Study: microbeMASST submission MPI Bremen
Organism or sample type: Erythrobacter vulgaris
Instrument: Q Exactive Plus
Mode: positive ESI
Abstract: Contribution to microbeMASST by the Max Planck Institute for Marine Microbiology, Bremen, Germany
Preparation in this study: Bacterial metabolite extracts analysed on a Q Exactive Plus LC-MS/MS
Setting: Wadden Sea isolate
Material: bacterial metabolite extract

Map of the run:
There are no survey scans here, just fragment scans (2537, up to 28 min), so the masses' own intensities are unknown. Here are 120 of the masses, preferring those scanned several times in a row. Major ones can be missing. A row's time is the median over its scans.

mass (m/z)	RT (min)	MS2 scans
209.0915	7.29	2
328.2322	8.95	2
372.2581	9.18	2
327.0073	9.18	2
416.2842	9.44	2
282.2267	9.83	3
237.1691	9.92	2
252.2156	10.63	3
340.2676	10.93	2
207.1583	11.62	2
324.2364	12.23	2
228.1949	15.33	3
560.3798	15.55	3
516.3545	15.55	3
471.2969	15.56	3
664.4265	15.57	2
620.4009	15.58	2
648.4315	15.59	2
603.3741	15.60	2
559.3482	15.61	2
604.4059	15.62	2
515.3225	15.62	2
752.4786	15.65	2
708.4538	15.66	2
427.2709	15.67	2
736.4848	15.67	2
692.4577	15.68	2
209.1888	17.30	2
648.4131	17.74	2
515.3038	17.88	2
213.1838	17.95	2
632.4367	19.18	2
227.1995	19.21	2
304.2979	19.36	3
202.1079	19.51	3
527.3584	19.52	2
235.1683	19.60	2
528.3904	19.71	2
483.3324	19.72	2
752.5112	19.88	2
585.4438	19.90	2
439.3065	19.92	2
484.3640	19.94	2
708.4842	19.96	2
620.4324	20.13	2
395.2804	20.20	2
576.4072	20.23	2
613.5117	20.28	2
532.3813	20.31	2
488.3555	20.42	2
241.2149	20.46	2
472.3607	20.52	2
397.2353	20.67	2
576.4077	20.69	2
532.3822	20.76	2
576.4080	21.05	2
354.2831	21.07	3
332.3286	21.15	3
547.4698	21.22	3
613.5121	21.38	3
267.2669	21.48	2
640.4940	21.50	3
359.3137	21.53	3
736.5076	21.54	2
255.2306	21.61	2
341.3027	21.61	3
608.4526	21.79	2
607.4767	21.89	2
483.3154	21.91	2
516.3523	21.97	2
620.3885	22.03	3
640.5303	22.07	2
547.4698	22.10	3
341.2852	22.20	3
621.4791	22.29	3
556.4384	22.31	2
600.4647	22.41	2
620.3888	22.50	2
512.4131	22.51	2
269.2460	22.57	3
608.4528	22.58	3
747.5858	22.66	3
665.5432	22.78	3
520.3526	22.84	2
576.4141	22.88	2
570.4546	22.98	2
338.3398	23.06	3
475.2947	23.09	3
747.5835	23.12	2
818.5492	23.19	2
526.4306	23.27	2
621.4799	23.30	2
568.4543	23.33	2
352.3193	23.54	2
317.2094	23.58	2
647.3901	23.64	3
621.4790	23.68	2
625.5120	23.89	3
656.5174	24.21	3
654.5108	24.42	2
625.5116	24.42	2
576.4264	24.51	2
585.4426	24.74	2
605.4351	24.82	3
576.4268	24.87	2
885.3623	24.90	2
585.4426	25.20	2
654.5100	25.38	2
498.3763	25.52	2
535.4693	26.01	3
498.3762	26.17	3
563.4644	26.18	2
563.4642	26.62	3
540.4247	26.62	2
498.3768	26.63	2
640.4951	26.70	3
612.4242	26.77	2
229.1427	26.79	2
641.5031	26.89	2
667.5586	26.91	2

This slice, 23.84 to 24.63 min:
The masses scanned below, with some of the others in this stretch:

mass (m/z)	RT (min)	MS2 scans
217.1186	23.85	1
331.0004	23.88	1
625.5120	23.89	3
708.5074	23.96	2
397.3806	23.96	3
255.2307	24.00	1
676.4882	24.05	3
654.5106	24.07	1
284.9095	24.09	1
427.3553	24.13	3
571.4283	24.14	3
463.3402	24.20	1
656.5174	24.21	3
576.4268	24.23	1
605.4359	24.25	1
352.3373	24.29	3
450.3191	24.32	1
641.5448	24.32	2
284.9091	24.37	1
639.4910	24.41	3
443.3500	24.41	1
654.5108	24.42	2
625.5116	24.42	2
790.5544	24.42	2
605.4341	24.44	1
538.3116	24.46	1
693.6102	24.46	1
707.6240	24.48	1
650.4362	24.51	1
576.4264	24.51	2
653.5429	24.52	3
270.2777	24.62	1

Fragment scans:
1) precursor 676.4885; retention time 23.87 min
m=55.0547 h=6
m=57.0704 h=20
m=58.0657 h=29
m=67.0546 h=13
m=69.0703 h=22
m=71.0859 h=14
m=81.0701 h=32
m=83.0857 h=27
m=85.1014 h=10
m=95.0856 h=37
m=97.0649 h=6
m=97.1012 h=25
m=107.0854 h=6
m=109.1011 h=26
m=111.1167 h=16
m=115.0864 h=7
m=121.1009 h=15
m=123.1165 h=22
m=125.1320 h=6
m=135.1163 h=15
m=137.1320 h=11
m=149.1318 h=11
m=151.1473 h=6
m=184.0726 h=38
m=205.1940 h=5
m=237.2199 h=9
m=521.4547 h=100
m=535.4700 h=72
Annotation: Composition C36H71NO8P+; not identified further. Confidence 0.99. Class: Glycerophospholipids.
Peak formulas, by exact mass:
55.0547 C4H7+
57.0704 C4H9+
58.0657 C3H8N+
67.0546 C5H7+
69.0703 C5H9+
71.0859 C5H11+
81.0701 C6H9+
83.0857 C6H11+
85.1014 C6H13+
95.0856 C7H11+
97.0649 C6H9O+
97.1012 C7H13+
107.0854 C8H11+
109.1011 C8H13+
111.1167 C8H15+
121.1009 C9H13+
123.1165 C9H15+
125.1320 C9H17+
135.1163 C10H15+
137.1320 C10H17+
149.1318 C11H17+
151.1473 C11H19+
184.0726 C5H15NO4P+
205.1940 C15H25+
237.2199 C16H29O+
521.4547 C33H61O4+ (C3H10NO4P lost)
535.4700 C34H63O4+ (C2H8NO4P lost)

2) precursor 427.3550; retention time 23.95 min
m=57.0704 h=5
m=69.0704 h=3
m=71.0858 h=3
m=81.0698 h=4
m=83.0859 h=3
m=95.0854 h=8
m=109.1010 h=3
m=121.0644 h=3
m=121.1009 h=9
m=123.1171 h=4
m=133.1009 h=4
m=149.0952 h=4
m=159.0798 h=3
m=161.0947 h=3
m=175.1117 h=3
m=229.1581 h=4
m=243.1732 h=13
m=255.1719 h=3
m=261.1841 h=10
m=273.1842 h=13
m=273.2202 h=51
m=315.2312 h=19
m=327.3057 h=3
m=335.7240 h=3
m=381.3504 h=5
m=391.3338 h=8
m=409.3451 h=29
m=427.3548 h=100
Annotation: Composition C29H47O2+; not identified further. Confidence 0.99.
Peak formulas, by exact mass:
57.0704 C4H9+
69.0704 C5H9+
71.0858 C5H11+
81.0698 C6H9+
83.0859 C6H11+
95.0854 C7H11+
109.1010 C8H13+
121.0644 C8H9O+
121.1009 C9H13+
123.1171 C9H15+
133.1009 C10H13+
149.0952 C10H13O+
159.0798 C11H11O+
175.1117 C12H15O+
229.1581 C16H21O+ (C13H26O lost)
243.1732 C17H23O+ (C12H24O lost)
261.1841 C17H25O2+ (C12H22 lost)
273.1842 C18H25O2+ (C11H22 lost)
273.2202 C19H29O+ (C10H18O lost)
315.2312 C21H31O2+ (C8H16 lost)
381.3504 C28H45+ (CH2O2 lost)
391.3338 C29H43+ (2 H2O lost)
409.3451 C29H45O+ (H2O lost)
427.3548 C29H47O2+ precursor

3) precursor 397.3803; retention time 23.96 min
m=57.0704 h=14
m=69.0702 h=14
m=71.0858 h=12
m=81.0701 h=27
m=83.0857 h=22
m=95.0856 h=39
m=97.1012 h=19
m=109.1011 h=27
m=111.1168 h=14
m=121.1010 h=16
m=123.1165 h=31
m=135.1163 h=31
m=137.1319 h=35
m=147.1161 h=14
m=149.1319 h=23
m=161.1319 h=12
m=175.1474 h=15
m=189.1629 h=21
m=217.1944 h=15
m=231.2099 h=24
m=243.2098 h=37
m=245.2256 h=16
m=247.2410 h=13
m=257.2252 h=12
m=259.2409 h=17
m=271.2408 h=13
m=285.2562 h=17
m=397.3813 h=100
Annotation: Composition C29H49+; not identified further. Confidence 0.99. Class: Steroids and steroid derivatives.
Peak formulas, by exact mass:
57.0704 C4H9+
69.0702 C5H9+
71.0858 C5H11+
81.0701 C6H9+
83.0857 C6H11+
95.0856 C7H11+
97.1012 C7H13+
109.1011 C8H13+
111.1168 C8H15+
121.1010 C9H13+
123.1165 C9H15+
135.1163 C10H15+
137.1319 C10H17+
147.1161 C11H15+
149.1319 C11H17+
161.1319 C12H17+
175.1474 C13H19+
189.1629 C14H21+
217.1944 C16H25+ (C13H24 lost)
231.2099 C17H27+ (C12H22 lost)
243.2098 C18H27+ (C11H22 lost)
245.2256 C18H29+ (C11H20 lost)
247.2410 C18H31+ (C11H18 lost)
257.2252 C19H29+ (C10H20 lost)
259.2409 C19H31+ (C10H18 lost)
271.2408 C20H31+ (C9H18 lost)
285.2562 C21H33+ (C8H16 lost)
397.3813 C29H49+ precursor

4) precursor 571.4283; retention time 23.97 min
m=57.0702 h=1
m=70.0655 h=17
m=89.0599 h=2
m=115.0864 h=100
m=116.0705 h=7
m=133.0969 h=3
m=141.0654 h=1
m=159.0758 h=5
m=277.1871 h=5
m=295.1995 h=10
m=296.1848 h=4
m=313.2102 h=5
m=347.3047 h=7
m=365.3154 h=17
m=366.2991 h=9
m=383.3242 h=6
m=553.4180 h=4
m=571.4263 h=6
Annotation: C31H59N2O7+; most likely C31H58N2O7 as [M+H]+. No structure assigned. Confidence 0.96. Class: Carboxylic acids and derivatives.
Peak formulas, by exact mass:
70.0655 C4H8N+
115.0864 C5H11N2O+
116.0705 C5H10NO2+
159.0758 C6H11N2O3+
347.3047 C22H39N2O+
365.3154 C22H41N2O2+
366.2991 C22H40NO3+
553.4180 C31H57N2O6+ (H2O lost)
571.4263 C31H59N2O7+ precursor

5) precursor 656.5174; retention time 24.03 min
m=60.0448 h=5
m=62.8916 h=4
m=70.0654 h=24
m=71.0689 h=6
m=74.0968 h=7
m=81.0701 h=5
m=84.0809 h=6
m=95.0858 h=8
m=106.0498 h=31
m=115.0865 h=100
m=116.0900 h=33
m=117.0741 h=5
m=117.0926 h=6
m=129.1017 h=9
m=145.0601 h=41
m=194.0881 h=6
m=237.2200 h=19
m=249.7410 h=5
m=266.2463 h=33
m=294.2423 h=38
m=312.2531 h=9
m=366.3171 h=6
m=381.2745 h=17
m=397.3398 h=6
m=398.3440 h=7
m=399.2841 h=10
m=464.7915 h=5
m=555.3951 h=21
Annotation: C36H70N3O7+; most likely C36H66N2O7 as [M+NH4]+. No structure assigned. Confidence 0.93. Class: Carboxylic acids and derivatives.
Structure candidates for C36H66N2O7 [M+NH4]+, most likely first:
CC(C)CCCCCCCC=CCCC(=O)OC(CCCCCCCCCCC(C)C)CC(=O)NCC(=O)NC(CO)C(=O)O (21%)
CCCCCC=CCCCCCCCC(=O)OC(CCCCCCCC)CCCCCCC(=O)NCC(=O)NC(CO)C(=O)O (5%)
CCCCCC=CCCCCCCCC(=O)OC(CCCCCCC)CCCCCCCC(=O)NCC(=O)NC(CO)C(=O)O (in silico) (3%)
none of these (71%)
Peak formulas, by exact mass:
60.0448 C2H6NO+
70.0654 C4H8N+
74.0968 C4H12N+
81.0701 C6H9+
84.0809 C5H10N+
95.0858 C7H11+
106.0498 C3H8NO3+
115.0865 C5H11N2O+
129.1017 C6H13N2O+
145.0601 C5H9N2O3+
237.2200 C16H29O+
266.2463 C17H32NO+
294.2423 C18H32NO2+
312.2531 C18H34NO3+
381.2745 C21H37N2O4+
399.2841 C21H39N2O5+

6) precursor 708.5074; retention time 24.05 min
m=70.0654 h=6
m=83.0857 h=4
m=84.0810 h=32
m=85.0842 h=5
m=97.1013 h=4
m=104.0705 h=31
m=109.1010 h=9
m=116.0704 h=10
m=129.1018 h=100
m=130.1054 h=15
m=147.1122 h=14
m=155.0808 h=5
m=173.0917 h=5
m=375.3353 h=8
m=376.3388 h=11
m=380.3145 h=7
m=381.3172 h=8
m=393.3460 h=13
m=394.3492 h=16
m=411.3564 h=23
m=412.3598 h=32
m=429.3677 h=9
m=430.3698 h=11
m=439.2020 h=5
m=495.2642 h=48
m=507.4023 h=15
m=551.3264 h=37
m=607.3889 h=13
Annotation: Low-mass fragments fit 147.1122 C6H15N2O2+, 129.1018 C6H13N2O+, 116.0704 C5H10NO2+, 109.1010 C8H13+, 104.0705 C4H10NO2+, 84.0810 C5H10N+, 70.0654 C4H8N+. Possible markers: 84.0810 (lysine or pipecolate immonium).

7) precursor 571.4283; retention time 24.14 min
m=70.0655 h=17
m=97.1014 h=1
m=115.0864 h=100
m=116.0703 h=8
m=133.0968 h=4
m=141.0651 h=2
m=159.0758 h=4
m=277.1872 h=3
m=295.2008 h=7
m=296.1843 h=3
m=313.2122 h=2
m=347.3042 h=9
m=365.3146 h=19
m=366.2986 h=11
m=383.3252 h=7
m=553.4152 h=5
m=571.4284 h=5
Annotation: C31H59N2O7+; most likely C31H58N2O7 as [M+H]+. No structure assigned. Confidence 0.96.
Peak formulas, by exact mass:
70.0655 C4H8N+
115.0864 C5H11N2O+
116.0703 C5H10NO2+
295.2008 C16H27N2O3+
347.3042 C22H39N2O+
365.3146 C22H41N2O2+
366.2986 C22H40NO3+
383.3252 C22H43N2O3+ (C9H16O4 lost)
571.4284 C31H59N2O7+ precursor

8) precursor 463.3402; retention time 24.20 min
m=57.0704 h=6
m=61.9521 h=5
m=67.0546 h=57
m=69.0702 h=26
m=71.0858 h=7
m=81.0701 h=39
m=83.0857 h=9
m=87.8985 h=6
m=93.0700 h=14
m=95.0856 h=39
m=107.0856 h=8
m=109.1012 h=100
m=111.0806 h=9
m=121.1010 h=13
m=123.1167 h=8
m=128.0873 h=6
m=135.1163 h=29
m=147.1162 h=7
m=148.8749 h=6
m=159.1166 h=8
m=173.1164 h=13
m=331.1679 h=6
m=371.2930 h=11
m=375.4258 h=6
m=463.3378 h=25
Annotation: Composition C28H47O5+; not identified further. Confidence 0.93.
Peak formulas, by exact mass:
57.0704 C4H9+
67.0546 C5H7+
69.0702 C5H9+
71.0858 C5H11+
81.0701 C6H9+
83.0857 C6H11+
93.0700 C7H9+
95.0856 C7H11+
107.0856 C8H11+
109.1012 C8H13+
111.0806 C7H11O+
121.1010 C9H13+
123.1167 C9H15+
135.1163 C10H15+
147.1162 C11H15+
159.1166 C12H15+
173.1164 C9H17O3+
371.2930 C25H39O2+ (C3H8O3 lost)
463.3378 C28H47O5+ precursor

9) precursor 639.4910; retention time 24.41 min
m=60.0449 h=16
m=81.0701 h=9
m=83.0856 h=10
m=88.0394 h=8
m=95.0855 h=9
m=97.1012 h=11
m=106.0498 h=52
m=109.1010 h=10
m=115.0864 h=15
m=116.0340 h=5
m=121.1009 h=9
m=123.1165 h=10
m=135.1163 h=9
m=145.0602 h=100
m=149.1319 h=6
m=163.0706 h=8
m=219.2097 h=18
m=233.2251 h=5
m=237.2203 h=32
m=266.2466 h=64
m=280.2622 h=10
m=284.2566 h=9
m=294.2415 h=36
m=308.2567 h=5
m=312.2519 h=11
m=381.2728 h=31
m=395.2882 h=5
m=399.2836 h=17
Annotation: C36H67N2O7+; most likely C36H66N2O7 as [M+H]+. No structure assigned. Confidence 0.98. Class: Carboxylic acids and derivatives.
Peak formulas, by exact mass:
60.0449 C2H6NO+
81.0701 C6H9+
83.0856 C6H11+
88.0394 C3H6NO2+
95.0855 C7H11+
97.1012 C7H13+
106.0498 C3H8NO3+
109.1010 C8H13+
115.0864 C5H11N2O+
116.0340 C4H6NO3+
121.1009 C9H13+
123.1165 C9H15+
135.1163 C10H15+
145.0602 C5H9N2O3+
149.1319 C11H17+
163.0706 C5H11N2O4+
219.2097 C16H27+
233.2251 C17H29+
237.2203 C16H29O+
266.2466 C17H32NO+
280.2622 C18H34NO+
294.2415 C18H32NO2+
308.2567 C19H34NO2+
312.2519 C18H34NO3+
381.2728 C21H37N2O4+
395.2882 C22H39N2O4+
399.2836 C21H39N2O5+

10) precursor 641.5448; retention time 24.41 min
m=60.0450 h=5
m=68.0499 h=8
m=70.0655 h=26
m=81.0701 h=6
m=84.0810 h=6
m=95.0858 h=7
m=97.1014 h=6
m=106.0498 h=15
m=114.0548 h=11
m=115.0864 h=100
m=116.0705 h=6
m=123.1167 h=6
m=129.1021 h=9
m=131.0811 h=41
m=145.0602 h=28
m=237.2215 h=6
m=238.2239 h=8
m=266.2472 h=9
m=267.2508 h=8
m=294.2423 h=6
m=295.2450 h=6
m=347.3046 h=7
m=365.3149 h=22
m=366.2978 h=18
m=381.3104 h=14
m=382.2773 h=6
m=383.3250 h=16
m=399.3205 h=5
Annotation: C37H73N2O6+; most likely C37H72N2O6 as [M+H]+. No structure assigned. This scan alone may not settle the call. Confidence 0.74.
Peak formulas, by exact mass:
60.0450 C2H6NO+
68.0499 C4H6N+
70.0655 C4H8N+
81.0701 C6H9+
84.0810 C5H10N+
95.0858 C7H11+
97.1014 C7H13+
106.0498 C3H8NO3+
114.0548 C5H8NO2+
115.0864 C5H11N2O+
116.0705 C5H10NO2+
123.1167 C9H15+
129.1021 C6H13N2O+
131.0811 C5H11N2O2+
145.0602 C5H9N2O3+
237.2215 C16H29O+
266.2472 C17H32NO+
294.2423 C18H32NO2+
347.3046 C22H39N2O+
365.3149 C22H41N2O2+
381.3104 C22H41N2O3+
383.3250 C22H43N2O3+
399.3205 C22H43N2O4+

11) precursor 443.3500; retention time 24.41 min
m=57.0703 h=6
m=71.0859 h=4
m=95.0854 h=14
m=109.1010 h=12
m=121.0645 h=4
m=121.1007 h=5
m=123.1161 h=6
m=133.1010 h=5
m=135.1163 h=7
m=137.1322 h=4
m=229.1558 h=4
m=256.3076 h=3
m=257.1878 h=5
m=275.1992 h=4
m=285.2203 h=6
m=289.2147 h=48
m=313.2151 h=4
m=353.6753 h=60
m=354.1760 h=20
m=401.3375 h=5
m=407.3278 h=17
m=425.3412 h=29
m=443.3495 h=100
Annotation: C29H47O3+; most likely C29H46O3 as [M+H]+. No structure assigned. Confidence 0.85.
Structure candidates for C29H46O3 [M+H]+, most likely first:
CC1(CO)CCC2(C)CCC3C(=CC(=O)C4C3(C)CCC3C(C)(C)C(O)CCC34C)C2C1 (10%)
none of these (90%)
Peak formulas, by exact mass:
57.0703 C4H9+
71.0859 C5H11+
95.0854 C7H11+
109.1010 C8H13+
121.0645 C8H9O+
121.1007 C9H13+
123.1161 C9H15+
133.1010 C10H13+
135.1163 C10H15+
137.1322 C10H17+
275.1992 C18H27O2+ (C11H20O lost)
285.2203 C20H29O+ (C9H18O2 lost)
289.2147 C19H29O2+ (C10H18O lost)
313.2151 C21H29O2+ (C8H18O lost)
425.3412 C29H45O2+ (H2O lost)
443.3495 C29H47O3+ precursor

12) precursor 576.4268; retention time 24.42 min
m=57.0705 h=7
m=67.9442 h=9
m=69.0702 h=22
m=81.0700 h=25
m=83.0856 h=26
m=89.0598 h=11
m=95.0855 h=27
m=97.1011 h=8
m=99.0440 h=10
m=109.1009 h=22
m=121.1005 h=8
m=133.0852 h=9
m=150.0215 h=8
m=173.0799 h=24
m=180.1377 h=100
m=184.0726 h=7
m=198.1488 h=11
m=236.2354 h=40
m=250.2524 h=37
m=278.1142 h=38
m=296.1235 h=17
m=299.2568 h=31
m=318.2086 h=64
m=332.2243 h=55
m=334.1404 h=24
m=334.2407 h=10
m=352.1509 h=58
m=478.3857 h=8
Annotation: C31H62NO6S+; most likely C31H61NO6S as [M+H]+. No structure assigned. Confidence 0.71.
Peak formulas, by exact mass:
57.0705 C4H9+
69.0702 C5H9+
81.0700 C6H9+
83.0856 C6H11+
95.0855 C7H11+
97.1011 C7H13+
99.0440 C5H7O2+
109.1009 C8H13+
121.1005 C9H13+
150.0215 C4H8NO3S+
173.0799 C8H13O4+
180.1377 C11H18NO+
198.1488 C11H20NO2+
250.2524 C17H32N+
299.2568 C18H35O3+
318.2086 C16H32NO3S+
332.2243 C17H34NO3S+
334.2407 C17H36NO3S+

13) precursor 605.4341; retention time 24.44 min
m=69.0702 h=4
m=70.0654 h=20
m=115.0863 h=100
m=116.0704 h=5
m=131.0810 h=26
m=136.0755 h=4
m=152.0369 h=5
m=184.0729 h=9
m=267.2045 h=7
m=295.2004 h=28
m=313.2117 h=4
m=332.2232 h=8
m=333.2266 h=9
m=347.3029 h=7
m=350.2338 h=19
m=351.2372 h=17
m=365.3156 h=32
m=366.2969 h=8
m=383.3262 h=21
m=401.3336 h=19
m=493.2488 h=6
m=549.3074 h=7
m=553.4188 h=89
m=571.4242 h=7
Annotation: Low-mass fragments fit 131.0810 C5H11N2O2+, 116.0704 C5H10NO2+, 115.0863 C5H11N2O+, 70.0654 C4H8N+. Possible markers: 70.0654 (proline immonium).

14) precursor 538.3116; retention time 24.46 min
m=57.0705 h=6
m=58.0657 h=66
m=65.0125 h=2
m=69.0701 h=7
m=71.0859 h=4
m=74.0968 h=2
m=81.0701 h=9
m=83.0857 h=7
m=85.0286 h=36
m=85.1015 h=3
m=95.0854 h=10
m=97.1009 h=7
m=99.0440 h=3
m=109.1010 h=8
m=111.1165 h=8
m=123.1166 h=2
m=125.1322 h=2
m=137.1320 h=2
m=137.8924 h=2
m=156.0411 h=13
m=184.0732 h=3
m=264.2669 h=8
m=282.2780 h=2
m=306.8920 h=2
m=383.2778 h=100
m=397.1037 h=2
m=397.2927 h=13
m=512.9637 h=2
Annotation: A weak lead: PE 20:1;O, C25H48NO9P, [M+H]+. Confidence 0.54.
Peak formulas, by exact mass:
57.0705 C4H9+
58.0657 C3H8N+
69.0701 C5H9+
81.0701 C6H9+
83.0857 C6H11+
85.0286 C4H5O2+
95.0854 C7H11+
97.1009 C7H13+
109.1010 C8H13+
111.1165 C8H15+
156.0411 C3H11NO4P+
383.2778 C22H39O5+ (C3H10NO4P lost)
397.2927 C23H41O5+ (C2H8NO4P lost)

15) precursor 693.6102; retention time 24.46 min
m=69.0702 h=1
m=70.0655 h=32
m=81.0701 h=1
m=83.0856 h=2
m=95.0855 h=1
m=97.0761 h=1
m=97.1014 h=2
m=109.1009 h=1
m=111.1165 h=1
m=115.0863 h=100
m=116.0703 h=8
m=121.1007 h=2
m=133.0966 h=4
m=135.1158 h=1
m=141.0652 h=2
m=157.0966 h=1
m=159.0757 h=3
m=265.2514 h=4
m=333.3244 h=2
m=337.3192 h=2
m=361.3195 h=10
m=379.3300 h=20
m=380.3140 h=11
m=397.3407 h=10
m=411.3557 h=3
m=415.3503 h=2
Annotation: C42H81N2O5+; most likely C42H80N2O5 as [M+H]+. No structure assigned. Confidence 0.98. Class: Carboxylic acids and derivatives.
Structure candidates for C42H80N2O5 [M+H]+, most likely first:
CCCCCCCCCCCCCCCC(CC(=O)NC(CCCN)C(=O)O)OC(=O)CCCCCCCCCC1CC1CCCCCC (24%)
CCCCCCCCCC=CCCCCCCCC(=O)OC(CCCCCCCCC)CCCCCCCC(=O)NC(CCCN)C(=O)O (3%)
CCCCCCCCC=CCCCCCCCCC(=O)OC(CCCCCCCCCCCCCCC)CC(=O)NC(CCCN)C(=O)O (in silico) (3%)
none of these (70%)
Peak formulas, by exact mass:
70.0655 C4H8N+
115.0863 C5H11N2O+
116.0703 C5H10NO2+
133.0966 C5H13N2O2+
361.3195 C23H41N2O+
379.3300 C23H43N2O2+
380.3140 C23H42NO3+
397.3407 C23H45N2O3+

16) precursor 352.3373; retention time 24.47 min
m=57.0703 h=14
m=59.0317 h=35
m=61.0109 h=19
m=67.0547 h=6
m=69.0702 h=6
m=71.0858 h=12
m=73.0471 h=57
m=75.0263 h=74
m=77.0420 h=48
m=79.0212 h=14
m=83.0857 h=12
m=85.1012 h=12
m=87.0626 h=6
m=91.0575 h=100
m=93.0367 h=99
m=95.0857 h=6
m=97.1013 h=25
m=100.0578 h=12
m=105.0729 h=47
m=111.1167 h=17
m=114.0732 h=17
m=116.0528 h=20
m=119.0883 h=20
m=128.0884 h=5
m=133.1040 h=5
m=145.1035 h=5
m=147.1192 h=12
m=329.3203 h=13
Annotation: Low-mass fragments fit 111.1167 C8H15+, 97.1013 C7H13+, 95.0857 C7H11+, 85.1012 C6H13+, 83.0857 C6H11+, 71.0858 C5H11+, 69.0702 C5H9+, 67.0547 C5H7+, 57.0703 C4H9+.

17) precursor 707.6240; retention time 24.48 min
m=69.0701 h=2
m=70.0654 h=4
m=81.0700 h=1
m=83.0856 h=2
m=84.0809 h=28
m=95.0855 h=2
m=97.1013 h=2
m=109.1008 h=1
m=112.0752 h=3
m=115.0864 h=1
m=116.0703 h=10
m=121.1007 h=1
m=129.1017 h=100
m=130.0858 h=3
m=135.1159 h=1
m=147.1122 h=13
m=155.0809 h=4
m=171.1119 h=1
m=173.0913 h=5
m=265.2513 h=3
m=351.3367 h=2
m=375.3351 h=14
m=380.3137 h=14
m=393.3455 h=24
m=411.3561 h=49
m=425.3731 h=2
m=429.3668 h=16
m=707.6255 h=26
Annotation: Ion formula probably C43H83N2O5+. Confidence 0.78.
Peak formulas, by exact mass:
70.0654 C4H8N+
84.0809 C5H10N+
116.0703 C5H10NO2+
129.1017 C6H13N2O+
147.1122 C6H15N2O2+
155.0809 C7H11N2O2+
173.0913 C7H13N2O3+
375.3351 C24H43N2O+
380.3137 C23H42NO3+
393.3455 C24H45N2O2+
411.3561 C24H47N2O3+
429.3668 C24H49N2O4+
707.6255 C43H83N2O5+ precursor

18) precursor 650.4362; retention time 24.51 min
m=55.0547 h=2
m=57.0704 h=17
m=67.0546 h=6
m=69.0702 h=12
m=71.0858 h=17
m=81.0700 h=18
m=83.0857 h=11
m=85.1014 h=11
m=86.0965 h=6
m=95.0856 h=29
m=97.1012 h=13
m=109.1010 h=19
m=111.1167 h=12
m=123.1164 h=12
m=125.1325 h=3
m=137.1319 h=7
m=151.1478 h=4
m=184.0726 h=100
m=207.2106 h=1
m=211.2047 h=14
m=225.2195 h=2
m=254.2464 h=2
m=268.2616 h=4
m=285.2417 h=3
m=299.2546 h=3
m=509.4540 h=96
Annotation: C33H65NO9P+; most likely C33H64NO9P as [M+H]+. No structure assigned. Confidence 0.80.
Peak formulas, by exact mass:
57.0704 C4H9+
67.0546 C5H7+
69.0702 C5H9+
71.0858 C5H11+
81.0700 C6H9+
83.0857 C6H11+
85.1014 C6H13+
86.0965 C5H12N+
95.0856 C7H11+
97.1012 C7H13+
109.1010 C8H13+
111.1167 C8H15+
123.1164 C9H15+
137.1319 C10H17+
184.0726 C5H15NO4P+
211.2047 C14H27O+
509.4540 C32H61O4+ (CH4NO5P lost)

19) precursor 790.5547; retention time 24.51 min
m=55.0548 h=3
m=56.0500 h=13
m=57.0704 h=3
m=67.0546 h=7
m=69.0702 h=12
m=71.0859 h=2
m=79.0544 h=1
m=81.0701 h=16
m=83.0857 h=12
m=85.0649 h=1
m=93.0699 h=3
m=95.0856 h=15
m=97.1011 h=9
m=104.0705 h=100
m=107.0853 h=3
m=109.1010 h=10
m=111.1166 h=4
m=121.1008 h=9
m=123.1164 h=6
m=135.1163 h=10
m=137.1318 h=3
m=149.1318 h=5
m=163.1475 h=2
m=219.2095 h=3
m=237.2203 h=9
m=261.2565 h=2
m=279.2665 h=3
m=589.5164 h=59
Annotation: Likely the lipid PS 36:1 (C42H80NO10P, [M+H]+). Confidence 0.85.
Peak formulas, by exact mass:
56.0500 C3H6N+
67.0546 C5H7+
69.0702 C5H9+
81.0701 C6H9+
83.0857 C6H11+
95.0856 C7H11+
97.1011 C7H13+
104.0705 C4H10NO2+
109.1010 C8H13+
121.1008 C9H13+
123.1164 C9H15+
135.1163 C10H15+
149.1318 C11H17+
237.2203 C16H29O+
589.5164 C38H69O4+

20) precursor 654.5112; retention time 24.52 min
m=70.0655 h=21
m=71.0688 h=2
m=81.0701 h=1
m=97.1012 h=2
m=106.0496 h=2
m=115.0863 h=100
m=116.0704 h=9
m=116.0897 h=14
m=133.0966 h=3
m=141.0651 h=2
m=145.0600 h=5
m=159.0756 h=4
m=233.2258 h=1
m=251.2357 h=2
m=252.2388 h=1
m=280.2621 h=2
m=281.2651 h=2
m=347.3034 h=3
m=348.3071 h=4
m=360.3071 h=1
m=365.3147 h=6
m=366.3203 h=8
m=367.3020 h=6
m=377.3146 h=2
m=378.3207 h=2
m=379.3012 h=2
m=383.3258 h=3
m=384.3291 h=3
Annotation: [M+H]+ of C37H68N2O7; a weak lead is CCCCCC=CCCCCCCCC(=O)OC(CCCCCCCC)CCCCCCCC(=O)NCC(=O)NC(CO)C(=O)O or something close to it. The selected precursor is its M+1 isotope peak. Confidence 0.51.

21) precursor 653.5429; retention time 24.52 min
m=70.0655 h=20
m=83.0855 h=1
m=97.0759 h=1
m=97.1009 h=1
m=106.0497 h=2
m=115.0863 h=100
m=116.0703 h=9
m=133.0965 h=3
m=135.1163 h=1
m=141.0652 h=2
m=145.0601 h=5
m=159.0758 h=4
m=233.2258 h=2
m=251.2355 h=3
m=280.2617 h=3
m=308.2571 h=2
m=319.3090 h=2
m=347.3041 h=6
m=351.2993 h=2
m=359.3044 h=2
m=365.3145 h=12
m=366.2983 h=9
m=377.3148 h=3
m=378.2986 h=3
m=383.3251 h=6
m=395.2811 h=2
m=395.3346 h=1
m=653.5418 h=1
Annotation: C38H73N2O6+; most likely C38H72N2O6 as [M+H]+. No structure assigned. Confidence 0.88. Class: Carboxylic acids and derivatives.
Structure candidates for C38H72N2O6 [M+H]+, most likely first:
CC(C)CCCCCCCCCCCC(CC(=O)NC(CCCN)C(=O)O)OC(=O)CC(=O)CCCCCCCCCCC(C)C (in silico) (15%)
none of these (85%)
Peak formulas, by exact mass:
70.0655 C4H8N+
115.0863 C5H11N2O+
116.0703 C5H10NO2+
145.0601 C5H9N2O3+
347.3041 C22H39N2O+
365.3145 C22H41N2O2+
366.2983 C22H40NO3+
383.3251 C22H43N2O3+
653.5418 C38H73N2O6+ precursor

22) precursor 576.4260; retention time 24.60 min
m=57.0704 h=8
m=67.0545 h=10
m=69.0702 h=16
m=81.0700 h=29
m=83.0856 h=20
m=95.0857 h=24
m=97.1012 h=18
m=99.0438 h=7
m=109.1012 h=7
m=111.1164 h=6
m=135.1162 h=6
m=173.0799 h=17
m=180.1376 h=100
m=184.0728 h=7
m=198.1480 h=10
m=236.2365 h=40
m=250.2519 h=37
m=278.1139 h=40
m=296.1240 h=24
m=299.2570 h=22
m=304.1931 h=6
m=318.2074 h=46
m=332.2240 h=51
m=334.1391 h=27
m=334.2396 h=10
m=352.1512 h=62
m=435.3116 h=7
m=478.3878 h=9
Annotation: C31H62NO6S+; most likely C31H61NO6S as [M+H]+. No structure assigned. Confidence 0.71.
Peak formulas, by exact mass:
57.0704 C4H9+
67.0545 C5H7+
69.0702 C5H9+
81.0700 C6H9+
83.0856 C6H11+
95.0857 C7H11+
97.1012 C7H13+
99.0438 C5H7O2+
109.1012 C8H13+
111.1164 C8H15+
135.1162 C10H15+
173.0799 C8H13O4+
180.1376 C11H18NO+
198.1480 C11H20NO2+
236.2365 C16H30N+
250.2519 C17H32N+
299.2570 C18H35O3+
304.1931 C15H30NO3S+
332.2240 C17H34NO3S+
334.2396 C17H36NO3S+
435.3116 C23H47O5S+ (C8H15NO lost)
478.3878 C29H52NO4+

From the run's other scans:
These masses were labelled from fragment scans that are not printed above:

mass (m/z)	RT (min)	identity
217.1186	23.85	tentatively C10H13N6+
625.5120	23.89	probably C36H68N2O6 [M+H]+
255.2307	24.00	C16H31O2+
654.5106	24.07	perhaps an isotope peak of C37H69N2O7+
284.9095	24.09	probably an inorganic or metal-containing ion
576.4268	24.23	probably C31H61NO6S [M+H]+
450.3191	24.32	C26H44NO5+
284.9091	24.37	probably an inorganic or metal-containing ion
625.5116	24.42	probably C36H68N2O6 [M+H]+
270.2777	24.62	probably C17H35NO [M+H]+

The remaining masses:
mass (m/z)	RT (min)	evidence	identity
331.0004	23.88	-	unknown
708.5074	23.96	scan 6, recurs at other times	unknown (perhaps background, or a peak's tail)
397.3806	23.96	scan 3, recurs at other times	C29H49+ (perhaps background, or a peak's tail)
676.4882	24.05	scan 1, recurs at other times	C36H71NO8P+ (perhaps background, or a peak's tail)
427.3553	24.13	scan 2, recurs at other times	C29H47O2+ (perhaps background, or a peak's tail)
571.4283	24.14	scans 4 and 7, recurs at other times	probably C31H58N2O7 [M+H]+ (perhaps background, or a peak's tail)
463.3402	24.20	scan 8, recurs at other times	C28H47O5+ (perhaps background, or a peak's tail)
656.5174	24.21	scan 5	probably C36H66N2O7 [M+NH4]+
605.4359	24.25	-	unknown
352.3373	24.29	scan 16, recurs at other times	unknown (perhaps background, or a peak's tail)
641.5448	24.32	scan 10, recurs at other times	probably C37H72N2O6 [M+H]+ (perhaps background, or a peak's tail)
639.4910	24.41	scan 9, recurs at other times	probably C36H66N2O7 [M+H]+ (perhaps background, or a peak's tail)
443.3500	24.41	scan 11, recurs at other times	probably C29H46O3 [M+H]+ (perhaps background, or a peak's tail)
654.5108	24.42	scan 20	perhaps an isotope peak of C37H69N2O7+
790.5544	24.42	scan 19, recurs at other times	likely PS 36:1, C42H80NO10P [M+H]+ (perhaps background, or a peak's tail)
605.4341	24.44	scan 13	unknown
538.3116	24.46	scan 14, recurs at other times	tentatively PE 20:1;O, C25H48NO9P [M+H]+ (perhaps background, or a peak's tail)
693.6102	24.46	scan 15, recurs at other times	probably C42H80N2O5 [M+H]+ (perhaps background, or a peak's tail)
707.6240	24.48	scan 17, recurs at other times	tentatively C43H83N2O5+ (perhaps background, or a peak's tail)
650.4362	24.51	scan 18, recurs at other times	probably C33H64NO9P [M+H]+ (perhaps background, or a peak's tail)
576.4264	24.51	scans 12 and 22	probably C31H61NO6S [M+H]+
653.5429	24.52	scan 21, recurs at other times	probably C38H72N2O6 [M+H]+ (perhaps background, or a peak's tail)